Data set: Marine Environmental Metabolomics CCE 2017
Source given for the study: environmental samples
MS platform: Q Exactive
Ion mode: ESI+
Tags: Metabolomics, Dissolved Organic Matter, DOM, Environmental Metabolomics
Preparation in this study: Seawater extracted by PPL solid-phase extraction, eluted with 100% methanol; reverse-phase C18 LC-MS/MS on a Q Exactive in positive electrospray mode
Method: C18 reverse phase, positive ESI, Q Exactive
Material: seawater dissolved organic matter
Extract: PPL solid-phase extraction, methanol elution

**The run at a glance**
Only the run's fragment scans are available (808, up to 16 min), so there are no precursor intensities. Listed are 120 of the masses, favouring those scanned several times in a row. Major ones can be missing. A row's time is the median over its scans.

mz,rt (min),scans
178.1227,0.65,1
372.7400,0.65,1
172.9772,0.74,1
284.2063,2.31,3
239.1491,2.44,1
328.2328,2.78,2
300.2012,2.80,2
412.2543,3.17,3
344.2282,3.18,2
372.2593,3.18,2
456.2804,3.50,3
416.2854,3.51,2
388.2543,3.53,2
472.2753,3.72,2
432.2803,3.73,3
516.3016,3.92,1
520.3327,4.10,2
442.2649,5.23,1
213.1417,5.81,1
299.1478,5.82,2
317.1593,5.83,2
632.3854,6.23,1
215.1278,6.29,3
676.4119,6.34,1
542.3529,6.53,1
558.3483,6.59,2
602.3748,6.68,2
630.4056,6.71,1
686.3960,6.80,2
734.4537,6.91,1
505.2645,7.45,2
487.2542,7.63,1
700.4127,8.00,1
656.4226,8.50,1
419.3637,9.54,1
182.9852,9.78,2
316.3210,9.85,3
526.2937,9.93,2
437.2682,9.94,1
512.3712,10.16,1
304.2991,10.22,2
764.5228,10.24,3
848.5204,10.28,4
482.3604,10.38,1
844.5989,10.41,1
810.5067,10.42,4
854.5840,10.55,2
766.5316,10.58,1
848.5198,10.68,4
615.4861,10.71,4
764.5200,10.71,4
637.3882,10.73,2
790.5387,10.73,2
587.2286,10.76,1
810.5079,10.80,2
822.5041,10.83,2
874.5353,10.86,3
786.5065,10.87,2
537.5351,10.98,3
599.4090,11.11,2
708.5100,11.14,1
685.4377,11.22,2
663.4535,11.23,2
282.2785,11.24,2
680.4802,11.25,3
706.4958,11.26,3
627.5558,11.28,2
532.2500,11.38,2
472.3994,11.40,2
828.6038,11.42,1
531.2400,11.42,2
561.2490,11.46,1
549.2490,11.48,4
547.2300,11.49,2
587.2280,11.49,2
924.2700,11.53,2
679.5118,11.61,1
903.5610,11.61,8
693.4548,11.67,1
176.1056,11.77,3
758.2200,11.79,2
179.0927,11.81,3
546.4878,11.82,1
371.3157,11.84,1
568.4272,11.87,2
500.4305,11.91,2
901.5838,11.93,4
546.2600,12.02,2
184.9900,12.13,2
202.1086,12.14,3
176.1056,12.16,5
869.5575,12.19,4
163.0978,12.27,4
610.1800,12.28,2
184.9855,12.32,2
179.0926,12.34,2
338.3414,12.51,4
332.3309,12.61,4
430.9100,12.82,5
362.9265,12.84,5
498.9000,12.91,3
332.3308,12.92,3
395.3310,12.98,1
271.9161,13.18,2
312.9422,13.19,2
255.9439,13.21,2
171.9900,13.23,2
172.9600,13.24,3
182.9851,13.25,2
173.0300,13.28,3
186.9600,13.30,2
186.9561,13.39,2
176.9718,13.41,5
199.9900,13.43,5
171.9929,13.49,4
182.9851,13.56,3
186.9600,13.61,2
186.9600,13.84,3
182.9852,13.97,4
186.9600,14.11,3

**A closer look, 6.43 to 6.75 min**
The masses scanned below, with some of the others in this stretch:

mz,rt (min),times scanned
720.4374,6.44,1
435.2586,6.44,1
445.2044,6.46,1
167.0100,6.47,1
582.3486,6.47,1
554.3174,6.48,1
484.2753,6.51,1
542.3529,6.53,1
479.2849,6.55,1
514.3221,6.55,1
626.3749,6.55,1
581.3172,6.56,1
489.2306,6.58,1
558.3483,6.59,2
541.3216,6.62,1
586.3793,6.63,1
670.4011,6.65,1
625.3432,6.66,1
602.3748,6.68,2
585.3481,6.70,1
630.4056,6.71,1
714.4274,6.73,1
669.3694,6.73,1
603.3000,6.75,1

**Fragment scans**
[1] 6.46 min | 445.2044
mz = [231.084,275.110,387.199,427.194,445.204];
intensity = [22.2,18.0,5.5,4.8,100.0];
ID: Tentative composition C19H34NaO10+.
Peak assignments: 445.204 = C19H34NaO10+ precursor; 427.194 = C19H32NaO9+ (loss of H2O); 387.199 = C17H32NaO8+ (loss of C2H2O2); 275.110 = C10H20NaO7+; 231.084 = C8H16NaO6+

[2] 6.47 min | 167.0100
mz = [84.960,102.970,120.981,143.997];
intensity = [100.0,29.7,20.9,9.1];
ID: Probably not a sample metabolite as such: calcium adduct ion, CaC3H8N2O2Na+.

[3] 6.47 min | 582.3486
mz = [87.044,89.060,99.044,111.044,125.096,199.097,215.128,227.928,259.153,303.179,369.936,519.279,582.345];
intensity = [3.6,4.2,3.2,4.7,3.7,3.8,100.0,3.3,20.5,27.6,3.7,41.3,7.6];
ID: C27H52NO12+; most likely C27H48O12 as [M+NH4]+. No structure assigned.
Peak assignments: 582.345 = C27H52NO12+ precursor; 519.279 = C25H43O11+; 303.179 = C15H27O6+; 259.153 = C13H23O5+; 215.128 = C11H19O4+; 111.044 = C6H7O2+; 89.060 = C4H9O2+

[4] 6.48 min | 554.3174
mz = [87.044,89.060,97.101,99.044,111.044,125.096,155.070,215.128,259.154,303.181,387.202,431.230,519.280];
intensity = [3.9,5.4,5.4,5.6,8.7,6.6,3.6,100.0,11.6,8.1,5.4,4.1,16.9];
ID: C25H48NO12+; most likely C25H44O12 as [M+NH4]+. No structure assigned. Likely class: Carboxylic acids and derivatives.
Peak assignments: 519.280 = C25H43O11+ (loss of H2O + NH3); 303.181 = C15H27O6+; 259.154 = C13H23O5+; 215.128 = C11H19O4+; 125.096 = C8H13O+; 111.044 = C6H7O2+; 99.044 = C5H7O2+; 97.101 = C7H13+; 89.060 = C4H9O2+

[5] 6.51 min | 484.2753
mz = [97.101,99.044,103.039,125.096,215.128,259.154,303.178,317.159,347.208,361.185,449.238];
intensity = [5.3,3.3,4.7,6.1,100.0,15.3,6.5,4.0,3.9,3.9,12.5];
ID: C21H42NO11+; most likely C21H38O11 as [M+NH4]+. No structure assigned. Likely class: Carboxylic acids and derivatives.
Chance of each structure for C21H38O11 [M+NH4]+: 0.12 O=C(O)CCCCCCCC(=O)OCCOCCOCCOCCOCCOCC(=O)O (in silico); 0.88 not listed
Peak assignments: 449.238 = C21H37O10+ (loss of H2O + NH3); 259.154 = C13H23O5+; 215.128 = C11H19O4+; 125.096 = C8H13O+; 103.039 = C4H7O3+; 97.101 = C7H13+

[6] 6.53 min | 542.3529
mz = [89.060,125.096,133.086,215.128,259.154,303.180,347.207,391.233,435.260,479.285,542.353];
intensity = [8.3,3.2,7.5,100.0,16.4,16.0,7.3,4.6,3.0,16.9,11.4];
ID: C25H52NO11+; most likely C25H48O11 as [M+NH4]+. No structure assigned.
Peak assignments: 542.353 = C25H52NO11+ precursor; 479.285 = C23H43O10+; 259.154 = C13H23O5+; 215.128 = C11H19O4+; 133.086 = C6H13O3+; 89.060 = C4H9O2+

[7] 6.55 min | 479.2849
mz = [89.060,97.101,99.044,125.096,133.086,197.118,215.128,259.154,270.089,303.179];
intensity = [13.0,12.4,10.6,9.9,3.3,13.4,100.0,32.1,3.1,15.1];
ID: C23H43O10+; most likely C23H42O10 as [M+H]+. No structure assigned.
Chance of each structure for C23H42O10 [M+H]+: 0.22 O=C1CCCCCCCC(=O)OCCOCCOCCOCCOCCOCCOCCO1 (in silico); 0.78 not listed
Peak assignments: 259.154 = C13H23O5+; 215.128 = C11H19O4+; 197.118 = C11H17O3+; 125.096 = C8H13O+; 99.044 = C5H7O2+; 97.101 = C7H13+; 89.060 = C4H9O2+

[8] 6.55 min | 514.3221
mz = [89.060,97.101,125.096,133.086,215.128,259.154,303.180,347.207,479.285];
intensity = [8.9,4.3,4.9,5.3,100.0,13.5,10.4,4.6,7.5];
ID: C23H48NO11+; most likely C23H44O11 as [M+NH4]+. No structure assigned.
Chance of each structure for C23H44O11 [M+NH4]+: 0.15 O=C(O)CCCCCCCC(=O)OCCOCCOCCOCCOCCOCCOCCO (in silico); 0.07 O=C(CCCCCCCC(=O)OCCOCCOCCOCCO)OCCOCCOCCO (in silico); 0.78 not listed
Peak assignments: 479.285 = C23H43O10+ (loss of H2O + NH3); 259.154 = C13H23O5+; 215.128 = C11H19O4+; 133.086 = C6H13O3+; 125.096 = C8H13O+; 97.101 = C7H13+; 89.060 = C4H9O2+

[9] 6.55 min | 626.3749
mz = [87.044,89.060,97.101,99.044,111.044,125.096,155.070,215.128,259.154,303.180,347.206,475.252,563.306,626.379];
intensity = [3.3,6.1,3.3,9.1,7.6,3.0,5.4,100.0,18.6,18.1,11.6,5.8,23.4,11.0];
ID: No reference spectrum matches. Candidate ion formulas, none certain: C29H56NO13+, score 0.76. If right, neutral C29H52O13, [M+NH4]+. If C29H56NO13+: peaks explained: 563.306 C27H47O12+, 347.206 C17H31O7+, 303.180 C15H27O6+, 259.154 C13H23O5+, 215.128 C11H19O4+, 155.070 C8H11O3+, 111.044 C6H7O2+, 99.044 C5H7O2+, 89.060 C4H9O2+.

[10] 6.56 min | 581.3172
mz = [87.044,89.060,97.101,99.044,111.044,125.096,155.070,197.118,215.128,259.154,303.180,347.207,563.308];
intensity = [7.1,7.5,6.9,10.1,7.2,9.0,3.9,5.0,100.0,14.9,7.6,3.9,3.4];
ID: Tentative composition C27H49O13+. This ion alone may not settle the call.
Peak assignments: 303.180 = C15H27O6+; 259.154 = C13H23O5+; 215.128 = C11H19O4+; 197.118 = C11H17O3+; 125.096 = C8H13O+; 111.044 = C6H7O2+; 99.044 = C5H7O2+; 97.101 = C7H13+; 89.060 = C4H9O2+; 87.044 = C4H7O2+

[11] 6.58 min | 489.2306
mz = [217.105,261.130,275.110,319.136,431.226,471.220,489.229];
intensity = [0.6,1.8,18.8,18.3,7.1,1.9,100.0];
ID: Comes out with scan 5, and together they fit one molecule, C21H38O11, as [M+NH4]+ there and [M+Na]+ here. So this ion is probably C21H38NaO11+.
Peak assignments: 489.229 = C21H38NaO11+ precursor; 471.220 = C21H36NaO10+ (loss of H2O); 431.226 = C19H36NaO9+ (loss of C2H2O2); 319.136 = C12H24NaO8+; 275.110 = C10H20NaO7+; 261.130 = C10H22NaO6+

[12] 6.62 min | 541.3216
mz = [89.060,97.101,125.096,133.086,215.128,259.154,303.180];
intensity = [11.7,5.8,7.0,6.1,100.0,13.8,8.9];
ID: C25H49O12+; most likely C25H48O12 as [M+H]+. No structure assigned.
Chance of each structure for C25H48O12 [M+H]+: 0.09 O=C(CCCCCCCC(=O)OCCOCCOCCOCCO)OCCOCCOCCOCCO (in silico); 0.07 O=C(O)CCCCCCCC(=O)OCCOCCOCCOCCOCCOCCOCCOCCO (in silico); 0.84 not listed
Peak assignments: 303.180 = C15H27O6+; 259.154 = C13H23O5+; 215.128 = C11H19O4+; 133.086 = C6H13O3+; 125.096 = C8H13O+; 97.101 = C7H13+; 89.060 = C4H9O2+

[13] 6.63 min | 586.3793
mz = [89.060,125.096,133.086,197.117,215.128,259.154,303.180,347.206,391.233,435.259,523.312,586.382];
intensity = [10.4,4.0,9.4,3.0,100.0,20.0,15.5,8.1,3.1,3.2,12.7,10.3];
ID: C27H56NO12+; most likely C27H52O12 as [M+NH4]+. No structure assigned.
Peak assignments: 586.382 = C27H56NO12+ precursor; 523.312 = C25H47O11+; 303.180 = C15H27O6+; 259.154 = C13H23O5+; 215.128 = C11H19O4+; 133.086 = C6H13O3+; 125.096 = C8H13O+; 89.060 = C4H9O2+

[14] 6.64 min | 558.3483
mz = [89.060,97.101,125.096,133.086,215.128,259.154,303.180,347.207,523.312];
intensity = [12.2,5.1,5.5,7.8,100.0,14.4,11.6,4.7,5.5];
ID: Comes out with scan 12, and together they fit one molecule, C25H48O12, as [M+H]+ there and [M+NH4]+ here. The ion is then C25H52NO12+.
Chance of each structure for C25H48O12 [M+NH4]+: 0.13 O=C(O)CCCCCCCC(=O)OCCOCCOCCOCCOCCOCCOCCOCCO (in silico); 0.09 O=C(CCCCCCCC(=O)OCCOCCOCCOCCO)OCCOCCOCCOCCO (in silico); 0.78 not listed
Peak assignments: 523.312 = C25H47O11+ (loss of H2O + NH3); 303.180 = C15H27O6+; 259.154 = C13H23O5+; 215.128 = C11H19O4+; 133.086 = C6H13O3+; 125.096 = C8H13O+; 97.101 = C7H13+; 89.060 = C4H9O2+

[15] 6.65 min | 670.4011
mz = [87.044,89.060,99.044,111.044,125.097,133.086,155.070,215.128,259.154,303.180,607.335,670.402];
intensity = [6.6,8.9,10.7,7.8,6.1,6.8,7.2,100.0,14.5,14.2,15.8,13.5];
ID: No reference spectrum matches. Candidate ion formulas, none certain: C31H60NO14+, score 0.73. If right, neutral C31H56O14, [M+NH4]+. If C31H60NO14+: assigned ions: 607.335 C29H51O13+, 303.180 C15H27O6+, 259.154 C13H23O5+, 215.128 C11H19O4+, 155.070 C8H11O3+, 133.086 C6H13O3+, 125.097 C8H13O+, 111.044 C6H7O2+, 99.044 C5H7O2+, 89.060 C4H9O2+, 87.044 C4H7O2+.

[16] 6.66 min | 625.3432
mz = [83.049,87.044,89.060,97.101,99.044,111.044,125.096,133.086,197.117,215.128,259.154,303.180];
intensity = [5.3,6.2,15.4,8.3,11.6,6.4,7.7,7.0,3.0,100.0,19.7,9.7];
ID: Tentative composition C29H53O14+. Likely class: Carboxylic acids and derivatives.
Peak assignments: 303.180 = C15H27O6+; 259.154 = C13H23O5+; 215.128 = C11H19O4+; 133.086 = C6H13O3+; 125.096 = C8H13O+; 111.044 = C6H7O2+; 99.044 = C5H7O2+; 97.101 = C7H13+; 89.060 = C4H9O2+; 87.044 = C4H7O2+; 83.049 = C5H7O+

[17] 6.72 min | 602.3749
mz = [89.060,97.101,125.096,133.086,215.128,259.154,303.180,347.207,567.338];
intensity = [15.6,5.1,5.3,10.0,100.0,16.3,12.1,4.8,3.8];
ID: C27H56NO13+; most likely C27H52O13 as [M+NH4]+. No structure assigned.
Chance of each structure for C27H52O13 [M+NH4]+: 0.15 O=C(O)CCCCCCCC(=O)OCCOCCOCCOCCOCCOCCOCCOCCOCCO (in silico); 0.07 O=C(CCCCCCCC(=O)OCCOCCOCCOCCOCCO)OCCOCCOCCOCCO (in silico); 0.78 not listed
Peak assignments: 303.180 = C15H27O6+; 259.154 = C13H23O5+; 215.128 = C11H19O4+; 133.086 = C6H13O3+; 125.096 = C8H13O+; 97.101 = C7H13+; 89.060 = C4H9O2+

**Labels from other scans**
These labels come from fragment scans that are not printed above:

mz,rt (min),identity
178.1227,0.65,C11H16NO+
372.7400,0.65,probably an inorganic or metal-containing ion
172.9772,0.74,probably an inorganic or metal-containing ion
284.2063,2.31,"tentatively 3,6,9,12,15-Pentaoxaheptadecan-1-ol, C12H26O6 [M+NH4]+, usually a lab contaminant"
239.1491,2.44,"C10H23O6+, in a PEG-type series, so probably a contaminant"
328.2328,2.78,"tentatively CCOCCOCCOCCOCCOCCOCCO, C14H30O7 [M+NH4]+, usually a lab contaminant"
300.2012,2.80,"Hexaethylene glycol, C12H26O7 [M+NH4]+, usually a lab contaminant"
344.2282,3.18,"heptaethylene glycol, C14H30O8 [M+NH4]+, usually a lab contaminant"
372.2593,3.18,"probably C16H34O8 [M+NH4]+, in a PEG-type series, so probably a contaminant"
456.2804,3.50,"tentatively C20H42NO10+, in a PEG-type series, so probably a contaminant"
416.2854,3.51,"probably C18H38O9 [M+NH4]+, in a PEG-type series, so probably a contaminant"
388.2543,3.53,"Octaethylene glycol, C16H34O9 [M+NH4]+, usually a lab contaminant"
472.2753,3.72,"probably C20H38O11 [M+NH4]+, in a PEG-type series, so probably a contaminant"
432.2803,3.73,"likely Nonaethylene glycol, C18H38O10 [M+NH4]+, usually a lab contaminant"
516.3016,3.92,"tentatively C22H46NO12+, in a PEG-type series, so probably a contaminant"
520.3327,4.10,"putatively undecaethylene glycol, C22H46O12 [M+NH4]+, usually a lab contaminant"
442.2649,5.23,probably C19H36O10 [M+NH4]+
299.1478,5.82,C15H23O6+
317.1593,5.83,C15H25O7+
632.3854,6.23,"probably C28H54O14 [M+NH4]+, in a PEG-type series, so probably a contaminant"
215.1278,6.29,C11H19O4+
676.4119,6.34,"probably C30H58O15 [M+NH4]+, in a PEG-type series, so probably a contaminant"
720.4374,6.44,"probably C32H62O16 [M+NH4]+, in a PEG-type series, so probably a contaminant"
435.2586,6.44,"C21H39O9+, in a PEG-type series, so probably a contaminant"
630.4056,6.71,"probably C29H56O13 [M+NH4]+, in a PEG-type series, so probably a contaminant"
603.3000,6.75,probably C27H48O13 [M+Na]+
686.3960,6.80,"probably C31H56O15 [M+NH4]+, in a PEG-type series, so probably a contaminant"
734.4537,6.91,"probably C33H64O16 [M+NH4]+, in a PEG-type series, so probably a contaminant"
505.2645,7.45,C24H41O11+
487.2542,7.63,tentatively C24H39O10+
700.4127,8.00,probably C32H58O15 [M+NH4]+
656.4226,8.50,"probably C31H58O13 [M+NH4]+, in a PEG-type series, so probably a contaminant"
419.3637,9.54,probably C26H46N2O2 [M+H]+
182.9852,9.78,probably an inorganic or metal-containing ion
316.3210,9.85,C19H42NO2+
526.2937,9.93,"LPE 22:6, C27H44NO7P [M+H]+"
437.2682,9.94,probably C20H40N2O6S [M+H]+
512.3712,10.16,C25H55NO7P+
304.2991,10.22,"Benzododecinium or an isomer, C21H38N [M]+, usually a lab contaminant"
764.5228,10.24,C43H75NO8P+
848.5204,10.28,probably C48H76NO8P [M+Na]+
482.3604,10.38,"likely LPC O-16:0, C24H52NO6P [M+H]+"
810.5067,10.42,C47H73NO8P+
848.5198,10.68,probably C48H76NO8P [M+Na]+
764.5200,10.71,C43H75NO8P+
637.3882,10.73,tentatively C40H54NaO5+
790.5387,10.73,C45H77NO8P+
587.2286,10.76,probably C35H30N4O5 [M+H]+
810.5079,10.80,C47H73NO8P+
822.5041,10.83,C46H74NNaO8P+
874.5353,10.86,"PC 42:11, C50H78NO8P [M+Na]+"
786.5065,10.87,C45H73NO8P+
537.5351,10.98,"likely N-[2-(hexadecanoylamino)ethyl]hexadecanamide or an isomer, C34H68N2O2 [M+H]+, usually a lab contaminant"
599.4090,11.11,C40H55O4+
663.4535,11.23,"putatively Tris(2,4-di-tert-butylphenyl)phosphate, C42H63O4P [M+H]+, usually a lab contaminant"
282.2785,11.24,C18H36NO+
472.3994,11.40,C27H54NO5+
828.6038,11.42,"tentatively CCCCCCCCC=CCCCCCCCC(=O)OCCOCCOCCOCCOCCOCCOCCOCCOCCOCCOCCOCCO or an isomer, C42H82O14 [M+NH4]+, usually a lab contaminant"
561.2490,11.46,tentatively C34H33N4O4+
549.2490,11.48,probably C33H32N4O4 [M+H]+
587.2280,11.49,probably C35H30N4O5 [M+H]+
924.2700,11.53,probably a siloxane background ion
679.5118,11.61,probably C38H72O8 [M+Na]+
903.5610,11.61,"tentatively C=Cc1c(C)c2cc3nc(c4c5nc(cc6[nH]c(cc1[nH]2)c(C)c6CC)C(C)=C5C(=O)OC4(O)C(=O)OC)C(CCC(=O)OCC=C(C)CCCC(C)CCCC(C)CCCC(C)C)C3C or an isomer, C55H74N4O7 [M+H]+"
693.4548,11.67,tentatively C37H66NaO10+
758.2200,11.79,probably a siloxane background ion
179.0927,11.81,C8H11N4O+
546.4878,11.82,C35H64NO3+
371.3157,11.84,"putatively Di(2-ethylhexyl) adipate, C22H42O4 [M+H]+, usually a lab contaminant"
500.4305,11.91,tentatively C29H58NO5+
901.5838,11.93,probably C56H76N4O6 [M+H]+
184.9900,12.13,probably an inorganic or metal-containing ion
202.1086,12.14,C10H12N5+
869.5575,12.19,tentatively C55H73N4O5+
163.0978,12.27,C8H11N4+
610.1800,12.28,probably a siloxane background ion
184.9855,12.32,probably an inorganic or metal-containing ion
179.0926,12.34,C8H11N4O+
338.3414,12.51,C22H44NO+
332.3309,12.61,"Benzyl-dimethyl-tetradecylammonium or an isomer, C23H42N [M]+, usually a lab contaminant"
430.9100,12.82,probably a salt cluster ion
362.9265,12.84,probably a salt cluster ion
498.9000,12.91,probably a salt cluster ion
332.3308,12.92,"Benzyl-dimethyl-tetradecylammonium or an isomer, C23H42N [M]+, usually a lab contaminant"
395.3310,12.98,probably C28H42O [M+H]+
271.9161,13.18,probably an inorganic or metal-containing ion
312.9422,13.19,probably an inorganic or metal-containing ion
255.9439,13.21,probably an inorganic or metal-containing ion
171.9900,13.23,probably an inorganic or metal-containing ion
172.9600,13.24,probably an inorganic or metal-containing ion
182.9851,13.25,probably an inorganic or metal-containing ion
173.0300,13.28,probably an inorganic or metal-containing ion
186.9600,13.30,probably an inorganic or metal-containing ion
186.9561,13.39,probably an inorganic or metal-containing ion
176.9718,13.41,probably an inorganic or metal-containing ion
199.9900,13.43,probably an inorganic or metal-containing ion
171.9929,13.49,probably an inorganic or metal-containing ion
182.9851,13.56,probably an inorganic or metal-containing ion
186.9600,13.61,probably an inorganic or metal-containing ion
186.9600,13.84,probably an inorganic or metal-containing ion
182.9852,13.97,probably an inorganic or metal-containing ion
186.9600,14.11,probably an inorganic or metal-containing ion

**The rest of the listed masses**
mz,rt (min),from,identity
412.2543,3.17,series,"probably a PEG-type polymer or detergent, in a series with steps of C2H4O"
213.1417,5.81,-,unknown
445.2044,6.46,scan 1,tentatively C19H34NaO10+
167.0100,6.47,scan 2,probably a calcium adduct ion
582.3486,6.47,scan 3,probably C27H48O12 [M+NH4]+
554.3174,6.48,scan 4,"probably C25H44O12 [M+NH4]+, in a PEG-type series, so probably a contaminant"
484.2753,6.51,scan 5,probably C21H38O11 [M+NH4]+
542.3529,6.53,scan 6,"probably C25H48O11 [M+NH4]+, in a PEG-type series, so probably a contaminant"
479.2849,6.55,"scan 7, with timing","probably [M+H-H2O]+ of the molecule that gives 514.3221 (C23H44O11), in a PEG-type series, so probably a contaminant"
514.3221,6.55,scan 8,"probably C23H44O11 [M+NH4]+, in a PEG-type series, so probably a contaminant"
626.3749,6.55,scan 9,unknown
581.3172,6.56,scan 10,tentatively C27H49O13+
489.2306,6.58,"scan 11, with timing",probably [M+Na]+ of the molecule that gives 484.2753 (C21H38O11)
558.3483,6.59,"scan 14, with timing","probably [M+NH4]+ of the molecule that gives 541.3216 (C25H48O12), in a PEG-type series, so probably a contaminant"
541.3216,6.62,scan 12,"probably C25H48O12 [M+H]+, in a PEG-type series, so probably a contaminant"
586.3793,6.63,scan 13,"probably C27H52O12 [M+NH4]+, in a PEG-type series, so probably a contaminant"
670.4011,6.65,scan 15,unknown
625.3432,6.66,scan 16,tentatively C29H53O14+
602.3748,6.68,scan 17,"probably C27H52O13 [M+NH4]+, in a PEG-type series, so probably a contaminant"
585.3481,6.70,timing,"probably [M+H]+ of the molecule that gives 602.3748 (C27H52O13), in a PEG-type series, so probably a contaminant"
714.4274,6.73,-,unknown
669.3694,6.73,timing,"probably [M+H]+ of the molecule that gives 686.3960 (C31H56O15), in a PEG-type series, so probably a contaminant"
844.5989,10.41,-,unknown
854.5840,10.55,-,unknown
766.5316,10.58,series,"probably a PEG-type polymer or detergent, in a series with steps of C2H4O"
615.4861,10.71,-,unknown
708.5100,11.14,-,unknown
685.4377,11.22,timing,"probably [M+Na]+ of the molecule that gives 663.4535 (putatively Tris(2,4-di-tert-butylphenyl)phosphate), usually a lab contaminant"
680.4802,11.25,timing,"probably [M+NH4]+ of the molecule that gives 663.4535 (putatively Tris(2,4-di-tert-butylphenyl)phosphate), usually a lab contaminant"
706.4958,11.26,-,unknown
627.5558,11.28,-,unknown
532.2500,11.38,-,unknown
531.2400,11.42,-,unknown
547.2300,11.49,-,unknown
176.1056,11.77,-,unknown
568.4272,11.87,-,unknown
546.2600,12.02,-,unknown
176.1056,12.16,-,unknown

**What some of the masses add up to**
- At 6.51 min, 2 masses probably come from one molecule, C21H38O11: 484.2753 [M+NH4]+ and 489.2306 [M+Na]+.
- At 6.55 min, 2 masses probably come from one molecule, C23H44O11, in a PEG-type series, so probably a contaminant: 514.3221 [M+NH4]+ and 479.2849 [M+H-H2O]+.
- At 6.62 min, 2 masses probably come from one molecule, C25H48O12, in a PEG-type series, so probably a contaminant: 541.3216 [M+H]+ and 558.3483 [M+NH4]+.
- At 6.68 min, 2 masses probably come from one molecule, C27H52O13, in a PEG-type series, so probably a contaminant: 602.3748 [M+NH4]+ and 585.3481 [M+H]+.
- At 6.80 min, 2 masses probably come from one molecule, C31H56O15, in a PEG-type series, so probably a contaminant: 686.3960 [M+NH4]+ and 669.3694 [M+H]+.
- At 11.23 min, 3 masses probably come from one molecule, putatively Tris(2,4-di-tert-butylphenyl)phosphate (C42H63O4P), usually a lab contaminant: 663.4535 [M+H]+, 685.4377 [M+Na]+ and 680.4802 [M+NH4]+.